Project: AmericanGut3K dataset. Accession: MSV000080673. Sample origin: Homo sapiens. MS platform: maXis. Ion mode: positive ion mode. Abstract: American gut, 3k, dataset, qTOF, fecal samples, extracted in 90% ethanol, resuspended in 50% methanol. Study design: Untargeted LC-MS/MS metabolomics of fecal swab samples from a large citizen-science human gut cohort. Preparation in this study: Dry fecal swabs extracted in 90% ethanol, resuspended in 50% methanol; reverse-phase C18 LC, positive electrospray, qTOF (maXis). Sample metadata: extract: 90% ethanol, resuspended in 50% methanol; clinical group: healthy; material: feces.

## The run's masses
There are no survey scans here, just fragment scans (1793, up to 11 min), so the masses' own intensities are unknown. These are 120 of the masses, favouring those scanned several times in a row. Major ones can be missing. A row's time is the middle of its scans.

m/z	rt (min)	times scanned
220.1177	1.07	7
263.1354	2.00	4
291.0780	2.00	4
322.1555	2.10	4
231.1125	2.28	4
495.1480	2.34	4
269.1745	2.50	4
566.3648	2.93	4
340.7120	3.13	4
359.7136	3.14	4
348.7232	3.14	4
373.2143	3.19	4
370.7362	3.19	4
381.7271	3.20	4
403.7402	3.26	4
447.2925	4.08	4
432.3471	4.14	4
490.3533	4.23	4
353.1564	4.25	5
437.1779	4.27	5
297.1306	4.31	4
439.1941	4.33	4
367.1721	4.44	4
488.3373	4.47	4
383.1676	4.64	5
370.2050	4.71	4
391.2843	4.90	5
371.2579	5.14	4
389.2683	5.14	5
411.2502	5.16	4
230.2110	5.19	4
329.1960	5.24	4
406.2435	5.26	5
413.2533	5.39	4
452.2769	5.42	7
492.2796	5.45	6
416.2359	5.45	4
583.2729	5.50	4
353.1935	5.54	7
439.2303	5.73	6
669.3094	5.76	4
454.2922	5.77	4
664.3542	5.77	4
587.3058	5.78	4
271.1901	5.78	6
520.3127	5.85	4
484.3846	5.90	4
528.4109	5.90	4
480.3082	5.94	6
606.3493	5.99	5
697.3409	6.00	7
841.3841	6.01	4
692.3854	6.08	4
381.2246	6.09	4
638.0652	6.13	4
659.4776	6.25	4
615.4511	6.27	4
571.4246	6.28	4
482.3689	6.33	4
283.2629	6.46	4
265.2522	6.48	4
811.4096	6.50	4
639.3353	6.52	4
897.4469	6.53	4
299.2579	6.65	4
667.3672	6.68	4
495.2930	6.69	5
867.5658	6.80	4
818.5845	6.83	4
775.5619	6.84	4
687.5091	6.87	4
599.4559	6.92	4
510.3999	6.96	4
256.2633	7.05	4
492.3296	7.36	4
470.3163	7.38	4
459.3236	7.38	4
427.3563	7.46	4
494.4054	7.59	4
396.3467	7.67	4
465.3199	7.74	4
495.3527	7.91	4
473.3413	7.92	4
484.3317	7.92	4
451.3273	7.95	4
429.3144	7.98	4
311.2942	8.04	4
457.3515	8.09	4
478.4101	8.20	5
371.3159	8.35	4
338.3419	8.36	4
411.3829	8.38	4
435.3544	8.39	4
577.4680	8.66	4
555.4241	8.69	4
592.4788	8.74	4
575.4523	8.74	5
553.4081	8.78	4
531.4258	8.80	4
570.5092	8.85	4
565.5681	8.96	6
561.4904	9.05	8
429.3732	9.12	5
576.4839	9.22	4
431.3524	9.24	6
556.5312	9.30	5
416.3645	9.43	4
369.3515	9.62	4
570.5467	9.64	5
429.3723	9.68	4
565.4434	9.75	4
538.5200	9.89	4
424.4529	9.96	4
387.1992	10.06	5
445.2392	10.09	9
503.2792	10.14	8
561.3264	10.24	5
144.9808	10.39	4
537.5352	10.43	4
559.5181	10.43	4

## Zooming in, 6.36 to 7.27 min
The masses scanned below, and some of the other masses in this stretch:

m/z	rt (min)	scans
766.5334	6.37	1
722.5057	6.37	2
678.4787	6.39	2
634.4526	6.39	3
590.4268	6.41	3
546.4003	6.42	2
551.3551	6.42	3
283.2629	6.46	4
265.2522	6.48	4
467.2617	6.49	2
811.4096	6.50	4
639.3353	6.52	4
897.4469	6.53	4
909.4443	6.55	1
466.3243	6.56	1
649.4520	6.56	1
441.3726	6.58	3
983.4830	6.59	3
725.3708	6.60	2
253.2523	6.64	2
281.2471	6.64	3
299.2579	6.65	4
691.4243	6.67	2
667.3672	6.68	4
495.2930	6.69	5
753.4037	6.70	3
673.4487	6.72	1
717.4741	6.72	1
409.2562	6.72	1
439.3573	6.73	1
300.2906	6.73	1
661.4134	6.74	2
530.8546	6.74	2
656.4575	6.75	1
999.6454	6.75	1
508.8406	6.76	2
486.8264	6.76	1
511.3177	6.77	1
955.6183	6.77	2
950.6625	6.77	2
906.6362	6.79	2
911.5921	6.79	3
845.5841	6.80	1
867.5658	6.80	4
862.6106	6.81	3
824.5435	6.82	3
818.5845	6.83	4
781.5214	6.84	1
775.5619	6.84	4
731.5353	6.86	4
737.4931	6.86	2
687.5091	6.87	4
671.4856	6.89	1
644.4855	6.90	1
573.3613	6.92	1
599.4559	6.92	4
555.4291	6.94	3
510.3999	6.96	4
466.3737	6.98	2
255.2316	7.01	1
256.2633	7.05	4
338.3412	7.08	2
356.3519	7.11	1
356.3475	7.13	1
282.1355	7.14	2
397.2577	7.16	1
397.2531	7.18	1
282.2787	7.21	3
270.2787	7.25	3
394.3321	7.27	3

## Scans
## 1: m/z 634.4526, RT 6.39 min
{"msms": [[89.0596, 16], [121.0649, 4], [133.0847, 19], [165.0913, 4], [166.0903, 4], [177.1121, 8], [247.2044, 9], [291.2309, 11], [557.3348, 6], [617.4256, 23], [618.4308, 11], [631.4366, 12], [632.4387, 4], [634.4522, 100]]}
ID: Nonoxynol-9, CCCCCCCCCc1ccc(OCCOCCOCCOCCOCCOCCOCCOCCOCCO)cc1 or a close isomer (C33H60O10, [M+NH4]+).
Candidates for C33H60O10 [M+NH4]+, with the chance of each:
- 0.24 Nonoxynol-9, CCCCCCCCCc1ccc(OCCOCCOCCOCCOCCOCCOCCOCCOCCO)cc1
- 0.08 CCC(C)CC(C)(CC)c1ccc(OCCOCCOCCOCCOCCOCCOCCOCCOCCO)cc1
- 0.04 CCC(C)CCC(CC)c1ccc(OCCOCCOCCOCCOCCOCCOCCOCCOCCO)cc1
- 0.03 CCCCCC(C)(CC)c1ccc(OCCOCCOCCOCCOCCOCCOCCOCCOCCO)cc1
- 0.61 something else
Peak assignments:
- 634.4522: C33H64NO10+ (precursor)
- 617.4256: C33H61O10+ (NH3 lost)
- 291.2309: C19H31O2+
- 247.2044: C17H27O+
- 177.1121: C8H17O4+
- 165.0913: C10H13O2+
- 133.0847: C6H13O3+
- 121.0649: C8H9O+
- 89.0596: C4H9O2+

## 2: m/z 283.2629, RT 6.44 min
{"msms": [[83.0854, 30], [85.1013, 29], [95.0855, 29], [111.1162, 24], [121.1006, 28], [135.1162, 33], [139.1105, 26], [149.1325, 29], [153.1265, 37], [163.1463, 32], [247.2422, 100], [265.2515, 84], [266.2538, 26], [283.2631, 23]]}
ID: The ion is C18H35O2+.
Peak assignments:
- 283.2631: C18H35O2+ (precursor)
- 265.2515: C18H33O+ (H2O lost)
- 247.2422: C18H31+ (2 H2O lost)
- 153.1265: C10H17O+
- 149.1325: C11H17+
- 139.1105: C9H15O+
- 135.1162: C10H15+
- 121.1006: C9H13+
- 111.1162: C8H15+
- 95.0855: C7H11+
- 85.1013: C6H13+
- 83.0854: C6H11+

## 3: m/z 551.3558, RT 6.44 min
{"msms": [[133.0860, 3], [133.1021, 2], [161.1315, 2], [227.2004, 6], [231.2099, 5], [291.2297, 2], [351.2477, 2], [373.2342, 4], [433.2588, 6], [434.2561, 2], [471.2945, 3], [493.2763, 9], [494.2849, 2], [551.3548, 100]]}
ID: Likely formula C29H52O8 ([M+Na]+, ion C29H52NaO8+). Another ion of the same compound would help confirm this.
Peak assignments:
- 551.3548: C29H52NaO8+ (precursor)
- 494.2849: C25H43NaO8+•
- 493.2763: C25H42NaO8+ (C4H10 lost)
- 373.2342: C21H34NaO4+
- 351.2477: C19H36NaO4+
- 231.2099: C17H27+
- 227.2004: C14H27O2+
- 161.1315: C12H17+

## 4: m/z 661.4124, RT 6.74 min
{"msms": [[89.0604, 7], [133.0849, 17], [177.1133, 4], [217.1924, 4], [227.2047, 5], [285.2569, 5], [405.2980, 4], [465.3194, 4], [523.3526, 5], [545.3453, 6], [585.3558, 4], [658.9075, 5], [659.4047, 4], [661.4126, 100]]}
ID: Ion formula probably C34H61O12+. This scan alone may not settle the call.

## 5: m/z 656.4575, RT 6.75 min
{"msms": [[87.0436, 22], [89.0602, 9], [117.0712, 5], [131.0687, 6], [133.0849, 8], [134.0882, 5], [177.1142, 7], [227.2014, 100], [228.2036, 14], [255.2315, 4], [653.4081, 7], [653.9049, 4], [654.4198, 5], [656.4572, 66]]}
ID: Likely CCCCCCCCCCCC(=O)OCCOCCOCCOCCOCCOCCOCCOCCOCCOC(C)=O or a close isomer (C32H62O12, [M+NH4]+). Likely class: Fatty Acyls.
Peak assignments:
- 656.4572: C32H66NO12+ (precursor)
- 255.2315: C16H31O2+
- 227.2014: C14H27O2+
- 133.0849: C6H13O3+
- 89.0602: C4H9O2+
- 87.0436: C4H7O2+

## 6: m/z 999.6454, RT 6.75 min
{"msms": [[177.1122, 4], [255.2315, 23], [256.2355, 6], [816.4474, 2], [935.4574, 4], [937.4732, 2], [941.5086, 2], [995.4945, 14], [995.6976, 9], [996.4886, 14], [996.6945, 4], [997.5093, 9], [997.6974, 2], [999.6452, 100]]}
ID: Ion formula probably C48H96NaO19+. Another ion of the same compound would help confirm this.

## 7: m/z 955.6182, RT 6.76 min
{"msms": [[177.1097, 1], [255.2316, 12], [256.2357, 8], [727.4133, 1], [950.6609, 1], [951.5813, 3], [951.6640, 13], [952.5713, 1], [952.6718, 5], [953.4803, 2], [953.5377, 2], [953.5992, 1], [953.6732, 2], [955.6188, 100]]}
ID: The ion is C46H92NaO18+. Another ion of the same compound would help confirm this.

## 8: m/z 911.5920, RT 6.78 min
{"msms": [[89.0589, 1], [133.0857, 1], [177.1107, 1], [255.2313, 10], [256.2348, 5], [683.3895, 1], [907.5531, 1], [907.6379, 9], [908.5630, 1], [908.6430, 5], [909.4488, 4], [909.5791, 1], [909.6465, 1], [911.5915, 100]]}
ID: Likely CCCCCCCCCCCCCC(=O)OCCOCCOCCOCCOCCOCCOCCOCCOCCOCCOCCOCCOCCOCCOCCO or a close isomer (C44H88O17, [M+Na]+).

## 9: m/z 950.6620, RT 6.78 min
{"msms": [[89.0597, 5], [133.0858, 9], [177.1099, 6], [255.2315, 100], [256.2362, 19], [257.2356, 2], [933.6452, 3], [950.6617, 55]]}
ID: Likely CCCCCCCCCCCCCC(=O)OCCOCCOCCOCCOCCOCCOCCOCCOCCOCCOCCOCCOCCOCCOCCOCCO or a close isomer (C46H92O18, [M+NH4]+). Likely class: Fatty Acyls.
Peak assignments:
- 950.6617: C46H96NO18+ (precursor)
- 255.2315: C16H31O2+
- 133.0858: C6H13O3+
- 89.0597: C4H9O2+

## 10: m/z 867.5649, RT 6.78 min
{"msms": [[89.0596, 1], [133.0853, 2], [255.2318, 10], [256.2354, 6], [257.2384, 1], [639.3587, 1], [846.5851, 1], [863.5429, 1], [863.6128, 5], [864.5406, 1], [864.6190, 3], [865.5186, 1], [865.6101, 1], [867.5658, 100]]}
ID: Ion formula probably C42H84NaO16+. Another ion of the same compound would help confirm this.

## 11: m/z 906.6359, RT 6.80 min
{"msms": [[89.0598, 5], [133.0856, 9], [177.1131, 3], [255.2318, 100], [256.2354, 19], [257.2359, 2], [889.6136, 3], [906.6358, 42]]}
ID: Appears at about the same time as scan 8, and the two masses fit one molecule, C44H88O17, as [M+Na]+ there and [M+NH4]+ here. Likely CCCCCCCCCCCCCC(=O)OCCOCCOCCOCCOCCOCCOCCOCCOCCOCCOCCOCCOCCOCCOCCO or a close isomer (C44H88O17, [M+NH4]+). Likely class: Fatty Acyls.
Peak assignments:
- 906.6358: C44H92NO17+ (precursor)
- 255.2318: C16H31O2+
- 133.0856: C6H13O3+
- 89.0598: C4H9O2+

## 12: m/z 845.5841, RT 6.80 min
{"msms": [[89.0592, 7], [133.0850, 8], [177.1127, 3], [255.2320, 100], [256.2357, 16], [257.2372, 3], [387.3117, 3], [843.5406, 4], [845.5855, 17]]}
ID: [M+H]+ of C42H84O16; a weak lead is CCCCCCCCCCCCCC(=O)OCCOCCOCCOCCOCCOCCOCCOCCOCCOCCOCCOCCOCCOCCO or something close to it.
Peak assignments:
- 845.5855: C42H85O16+ (precursor)
- 255.2320: C16H31O2+
- 133.0850: C6H13O3+
- 89.0592: C4H9O2+

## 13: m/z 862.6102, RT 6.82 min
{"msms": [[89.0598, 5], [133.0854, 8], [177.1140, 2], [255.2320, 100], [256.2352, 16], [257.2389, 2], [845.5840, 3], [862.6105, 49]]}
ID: Appears at about the same time as scan 12, and together they fit one molecule, C42H84O16, as [M+H]+ there and [M+NH4]+ here. Likely CCCCCCCCCCCCCC(=O)OCCOCCOCCOCCOCCOCCOCCOCCOCCOCCOCCOCCOCCOCCO or a close isomer (C42H84O16, [M+NH4]+). Likely class: Fatty Acyls.
Peak assignments:
- 862.6105: C42H88NO16+ (precursor)
- 255.2320: C16H31O2+
- 133.0854: C6H13O3+
- 89.0598: C4H9O2+

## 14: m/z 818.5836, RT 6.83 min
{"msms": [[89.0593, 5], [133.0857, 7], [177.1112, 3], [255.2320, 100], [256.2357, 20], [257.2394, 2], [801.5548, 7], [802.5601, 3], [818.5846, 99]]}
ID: Likely CCCCCCCCCCCCCC(=O)OCCOCCOCCOCCOCCOCCOCCOCCOCCOCCOCCOCCOCCO or a close isomer (C40H80O15, [M+NH4]+). Likely class: Fatty Acyls.
Peak assignments:
- 818.5846: C40H84NO15+ (precursor)
- 801.5548: C40H81O15+ (NH3 lost)
- 255.2320: C16H31O2+
- 133.0857: C6H13O3+
- 89.0593: C4H9O2+

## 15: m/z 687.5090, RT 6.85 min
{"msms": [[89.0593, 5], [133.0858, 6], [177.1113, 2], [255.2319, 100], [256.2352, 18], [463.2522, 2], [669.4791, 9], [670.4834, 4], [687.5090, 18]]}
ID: Ion formula probably C35H73O12+. Likely class: Organooxygen compounds. The selected precursor is its M+2 isotope peak.

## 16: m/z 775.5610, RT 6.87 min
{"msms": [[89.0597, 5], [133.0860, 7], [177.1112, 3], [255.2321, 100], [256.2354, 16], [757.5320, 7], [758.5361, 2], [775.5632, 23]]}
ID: Ion formula probably C39H81O14+. The selected precursor is its M+2 isotope peak.

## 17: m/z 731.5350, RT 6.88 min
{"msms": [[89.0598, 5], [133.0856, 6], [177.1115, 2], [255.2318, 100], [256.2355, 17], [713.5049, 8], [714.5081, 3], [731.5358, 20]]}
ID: Ion formula probably C37H77O13+. The selected precursor is its M+2 isotope peak.

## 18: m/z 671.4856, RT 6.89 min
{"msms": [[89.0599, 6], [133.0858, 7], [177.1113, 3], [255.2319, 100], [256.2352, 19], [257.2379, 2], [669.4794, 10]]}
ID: Ion formula probably C36H72KO8+.
Candidates for C36H72O8 [M+K]+, with the chance of each:
- 0.17 CCCCCCCCCCCCCC(=O)OCCOCCOCCOCCOCCOCCOCCCCCCCCCC (in silico)
- 0.83 something else
Peak assignments:
- 255.2319: C16H31O2+

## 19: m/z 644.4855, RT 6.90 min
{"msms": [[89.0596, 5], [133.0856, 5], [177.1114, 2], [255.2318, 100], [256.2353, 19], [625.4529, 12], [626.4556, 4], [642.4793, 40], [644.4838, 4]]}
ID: Ion formula probably C34H71KNO7+. Another ion of the same compound would help confirm this.
Peak assignments:
- 255.2318: C16H31O2+

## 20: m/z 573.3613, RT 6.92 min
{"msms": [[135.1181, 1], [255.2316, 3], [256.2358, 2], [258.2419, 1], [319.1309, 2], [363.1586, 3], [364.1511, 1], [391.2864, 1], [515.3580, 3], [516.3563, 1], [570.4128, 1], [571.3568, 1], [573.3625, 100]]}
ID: The ion is C28H54NaO10+. This scan alone may not settle the call.

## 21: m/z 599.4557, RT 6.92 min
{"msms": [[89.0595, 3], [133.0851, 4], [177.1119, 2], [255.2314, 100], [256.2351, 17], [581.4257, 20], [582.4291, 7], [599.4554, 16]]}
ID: Ion formula probably C31H65O10+. The selected precursor is its M+2 isotope peak.

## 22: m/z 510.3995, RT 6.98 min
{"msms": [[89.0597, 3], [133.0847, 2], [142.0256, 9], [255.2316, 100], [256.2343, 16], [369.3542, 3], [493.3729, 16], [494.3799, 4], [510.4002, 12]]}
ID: [M+NH4]+ of C26H52O8; a weak lead is CCCCCCCCCCCCCC(=O)OCCOCCOCCOCCOCCOCCO or something close to it. Likely class: Fatty Acyls.
Peak assignments:
- 510.4002: C26H56NO8+ (precursor)
- 493.3729: C26H53O8+ (NH3 lost)
- 255.2316: C16H31O2+

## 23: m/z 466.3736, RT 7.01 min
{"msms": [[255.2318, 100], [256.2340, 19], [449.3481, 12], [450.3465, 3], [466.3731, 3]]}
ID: [M+NH4]+ of C24H48O7; a weak lead is CCCCCCCCCCCCCC(=O)OCCOCCOCCOCCOCCO or something close to it.
Peak assignments:
- 466.3731: C24H52NO7+ (precursor)
- 449.3481: C24H49O7+ (NH3 lost)
- 255.2318: C16H31O2+

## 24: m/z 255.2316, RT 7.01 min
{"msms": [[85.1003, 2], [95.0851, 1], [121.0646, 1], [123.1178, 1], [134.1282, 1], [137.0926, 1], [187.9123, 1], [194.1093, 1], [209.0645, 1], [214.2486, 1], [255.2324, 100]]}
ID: [M+H]+ of C16H30O2; a weak lead is ethenyl tetradecanoate, C=COC(=O)CCCCCCCCCCCCC or something close to it.

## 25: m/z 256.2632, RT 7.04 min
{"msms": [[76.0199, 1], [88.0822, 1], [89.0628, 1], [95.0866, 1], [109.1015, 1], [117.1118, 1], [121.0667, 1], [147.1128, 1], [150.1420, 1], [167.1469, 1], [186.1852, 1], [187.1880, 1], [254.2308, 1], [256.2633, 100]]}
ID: Ion formula probably C16H34NO+.

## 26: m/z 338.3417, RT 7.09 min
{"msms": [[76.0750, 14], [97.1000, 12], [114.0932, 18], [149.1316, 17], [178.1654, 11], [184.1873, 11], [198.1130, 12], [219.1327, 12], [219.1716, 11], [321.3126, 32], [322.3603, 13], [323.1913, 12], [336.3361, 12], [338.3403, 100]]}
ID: Likely formula C22H43NO ([M+H]+, ion C22H44NO+).

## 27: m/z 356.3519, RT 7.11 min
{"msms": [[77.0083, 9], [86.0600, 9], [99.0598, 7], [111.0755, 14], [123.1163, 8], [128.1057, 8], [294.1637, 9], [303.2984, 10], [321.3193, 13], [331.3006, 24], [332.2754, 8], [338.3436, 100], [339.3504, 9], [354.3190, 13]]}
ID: The ion is C22H46NO2+.

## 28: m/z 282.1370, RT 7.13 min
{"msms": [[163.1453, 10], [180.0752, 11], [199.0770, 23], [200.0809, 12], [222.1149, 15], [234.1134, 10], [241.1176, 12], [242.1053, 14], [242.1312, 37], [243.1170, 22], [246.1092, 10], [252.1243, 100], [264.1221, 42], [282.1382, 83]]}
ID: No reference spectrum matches. No formula scored well. Precursor loses C2H4O2 to 222.1149.

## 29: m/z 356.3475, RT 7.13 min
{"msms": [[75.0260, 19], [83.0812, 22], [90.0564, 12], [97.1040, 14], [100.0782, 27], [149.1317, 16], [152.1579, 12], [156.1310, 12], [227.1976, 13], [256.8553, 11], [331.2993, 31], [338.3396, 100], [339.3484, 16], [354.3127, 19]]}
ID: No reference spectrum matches. No formula scored well. By mass alone: 149.1317 C11H17+.

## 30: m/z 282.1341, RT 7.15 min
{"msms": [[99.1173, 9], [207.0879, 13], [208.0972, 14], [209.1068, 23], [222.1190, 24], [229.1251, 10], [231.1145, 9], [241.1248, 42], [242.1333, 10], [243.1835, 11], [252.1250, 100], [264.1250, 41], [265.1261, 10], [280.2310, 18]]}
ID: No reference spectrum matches. No formula scored well. By mass alone: 99.1173 C7H15+.

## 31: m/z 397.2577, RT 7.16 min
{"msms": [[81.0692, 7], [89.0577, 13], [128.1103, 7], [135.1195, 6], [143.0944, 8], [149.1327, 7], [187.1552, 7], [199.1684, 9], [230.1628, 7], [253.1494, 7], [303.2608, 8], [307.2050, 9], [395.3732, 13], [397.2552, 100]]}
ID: Ion formula probably C20H38NaO6+. Another ion of the same compound would help confirm this.

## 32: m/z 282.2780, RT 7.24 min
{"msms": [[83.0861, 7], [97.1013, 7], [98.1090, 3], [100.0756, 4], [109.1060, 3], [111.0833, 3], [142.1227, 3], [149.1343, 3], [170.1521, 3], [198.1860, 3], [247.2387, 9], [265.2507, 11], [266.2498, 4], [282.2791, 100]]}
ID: Tentatively the lipid FA 18:1 amide (C18H35NO, [M+H]+).

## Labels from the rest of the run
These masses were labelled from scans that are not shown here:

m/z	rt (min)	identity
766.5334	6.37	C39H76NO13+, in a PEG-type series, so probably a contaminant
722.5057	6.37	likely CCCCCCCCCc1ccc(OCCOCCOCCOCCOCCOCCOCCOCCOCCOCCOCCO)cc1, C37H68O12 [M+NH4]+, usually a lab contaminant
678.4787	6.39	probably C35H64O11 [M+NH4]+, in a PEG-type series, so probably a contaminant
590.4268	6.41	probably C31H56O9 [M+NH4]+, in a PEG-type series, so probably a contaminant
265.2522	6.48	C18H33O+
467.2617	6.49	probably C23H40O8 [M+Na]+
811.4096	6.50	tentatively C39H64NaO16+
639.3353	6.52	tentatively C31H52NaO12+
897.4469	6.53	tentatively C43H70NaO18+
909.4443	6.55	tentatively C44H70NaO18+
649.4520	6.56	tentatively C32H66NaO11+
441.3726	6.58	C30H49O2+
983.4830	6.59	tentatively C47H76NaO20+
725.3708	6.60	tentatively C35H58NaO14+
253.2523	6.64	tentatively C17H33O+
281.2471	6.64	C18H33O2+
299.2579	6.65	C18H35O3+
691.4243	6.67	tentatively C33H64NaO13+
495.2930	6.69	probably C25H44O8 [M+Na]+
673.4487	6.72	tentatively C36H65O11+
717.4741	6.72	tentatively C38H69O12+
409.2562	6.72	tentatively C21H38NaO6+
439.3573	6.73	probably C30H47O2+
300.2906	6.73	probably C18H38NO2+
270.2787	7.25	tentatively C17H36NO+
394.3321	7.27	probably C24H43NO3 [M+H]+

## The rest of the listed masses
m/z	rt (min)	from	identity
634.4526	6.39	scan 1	Nonoxynol-9 or an isomer, C33H60O10 [M+NH4]+, usually a lab contaminant
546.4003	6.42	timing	probably [M+NH4]+ of the molecule that gives 551.3551 (C29H52O8)
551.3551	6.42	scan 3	probably C29H52O8 [M+Na]+
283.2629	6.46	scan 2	C18H35O2+
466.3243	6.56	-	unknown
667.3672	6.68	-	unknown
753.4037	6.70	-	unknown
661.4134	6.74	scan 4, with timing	tentatively C34H61O12+, though it may just be [M+Na]+ of the molecule that gives 656.4575 (C32H62O12), usually a lab contaminant
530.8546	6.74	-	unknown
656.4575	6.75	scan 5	likely CCCCCCCCCCCC(=O)OCCOCCOCCOCCOCCOCCOCCOCCOCCOC(C)=O or an isomer, C32H62O12 [M+NH4]+, usually a lab contaminant
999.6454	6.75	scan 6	tentatively C48H96NaO19+
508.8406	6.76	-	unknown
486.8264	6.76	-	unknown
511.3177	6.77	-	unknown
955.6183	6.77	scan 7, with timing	probably [M+Na]+ of the molecule that gives 950.6625 (C46H92O18), usually a lab contaminant
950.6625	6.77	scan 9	likely CCCCCCCCCCCCCC(=O)OCCOCCOCCOCCOCCOCCOCCOCCOCCOCCOCCOCCOCCOCCOCCOCCO or an isomer, C46H92O18 [M+NH4]+, usually a lab contaminant
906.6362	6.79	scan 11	likely CCCCCCCCCCCCCC(=O)OCCOCCOCCOCCOCCOCCOCCOCCOCCOCCOCCOCCOCCOCCOCCO or an isomer, C44H88O17 [M+NH4]+, usually a lab contaminant
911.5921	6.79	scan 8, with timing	probably [M+Na]+ of the molecule that gives 906.6362 (C44H88O17), usually a lab contaminant
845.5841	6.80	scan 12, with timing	probably [M+H]+ of the molecule that gives 862.6106 (C42H84O16), usually a lab contaminant
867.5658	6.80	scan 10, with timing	probably [M+Na]+ of the molecule that gives 862.6106 (C42H84O16), usually a lab contaminant
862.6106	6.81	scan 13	likely CCCCCCCCCCCCCC(=O)OCCOCCOCCOCCOCCOCCOCCOCCOCCOCCOCCOCCOCCOCCO or an isomer, C42H84O16 [M+NH4]+, usually a lab contaminant
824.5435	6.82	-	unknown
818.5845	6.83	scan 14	likely CCCCCCCCCCCCCC(=O)OCCOCCOCCOCCOCCOCCOCCOCCOCCOCCOCCOCCOCCO or an isomer, C40H80O15 [M+NH4]+, usually a lab contaminant
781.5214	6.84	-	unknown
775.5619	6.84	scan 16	perhaps an isotope peak of C39H81O14+
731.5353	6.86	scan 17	perhaps an isotope peak of C37H77O13+
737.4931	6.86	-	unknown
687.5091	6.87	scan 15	perhaps an isotope peak of C35H73O12+
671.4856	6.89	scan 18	tentatively C36H72KO8+
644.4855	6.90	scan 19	tentatively C34H71KNO7+
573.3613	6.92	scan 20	probably C28H54NaO10+
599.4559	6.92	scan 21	perhaps an isotope peak of C31H65O10+
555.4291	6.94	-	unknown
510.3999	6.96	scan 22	tentatively CCCCCCCCCCCCCC(=O)OCCOCCOCCOCCOCCOCCO or an isomer, C26H52O8 [M+NH4]+, usually a lab contaminant
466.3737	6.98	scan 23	tentatively CCCCCCCCCCCCCC(=O)OCCOCCOCCOCCOCCO or an isomer, C24H48O7 [M+NH4]+, usually a lab contaminant
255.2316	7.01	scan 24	tentatively ethenyl tetradecanoate or an isomer, C16H30O2 [M+H]+
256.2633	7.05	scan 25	tentatively C16H34NO+
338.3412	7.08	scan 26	probably C22H43NO [M+H]+
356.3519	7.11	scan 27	probably C22H46NO2+
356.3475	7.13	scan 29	unknown
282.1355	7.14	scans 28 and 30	unknown
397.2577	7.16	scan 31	tentatively C20H38NaO6+
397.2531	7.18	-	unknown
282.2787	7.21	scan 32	tentatively FA 18:1 amide, C18H35NO [M+H]+, usually a lab contaminant

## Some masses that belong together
- At 6.42 min, 2 masses probably come from one molecule, C29H52O8: 551.3551 [M+Na]+ and 546.4003 [M+NH4]+.
- At 6.77 min, 2 masses probably come from one molecule, likely CCCCCCCCCCCCCC(=O)OCCOCCOCCOCCOCCOCCOCCOCCOCCOCCOCCOCCOCCOCCOCCOCCO or an isomer (C46H92O18), usually a lab contaminant: 950.6625 [M+NH4]+ and 955.6183 [M+Na]+.
- At 6.79 min, 2 masses probably come from one molecule, likely CCCCCCCCCCCCCC(=O)OCCOCCOCCOCCOCCOCCOCCOCCOCCOCCOCCOCCOCCOCCOCCO or an isomer (C44H88O17), usually a lab contaminant: 906.6362 [M+NH4]+ and 911.5921 [M+Na]+.
- At 6.81 min, 3 masses probably come from one molecule, likely CCCCCCCCCCCCCC(=O)OCCOCCOCCOCCOCCOCCOCCOCCOCCOCCOCCOCCOCCOCCO or an isomer (C42H84O16), usually a lab contaminant: 862.6106 [M+NH4]+, 845.5841 [M+H]+ and 867.5658 [M+Na]+.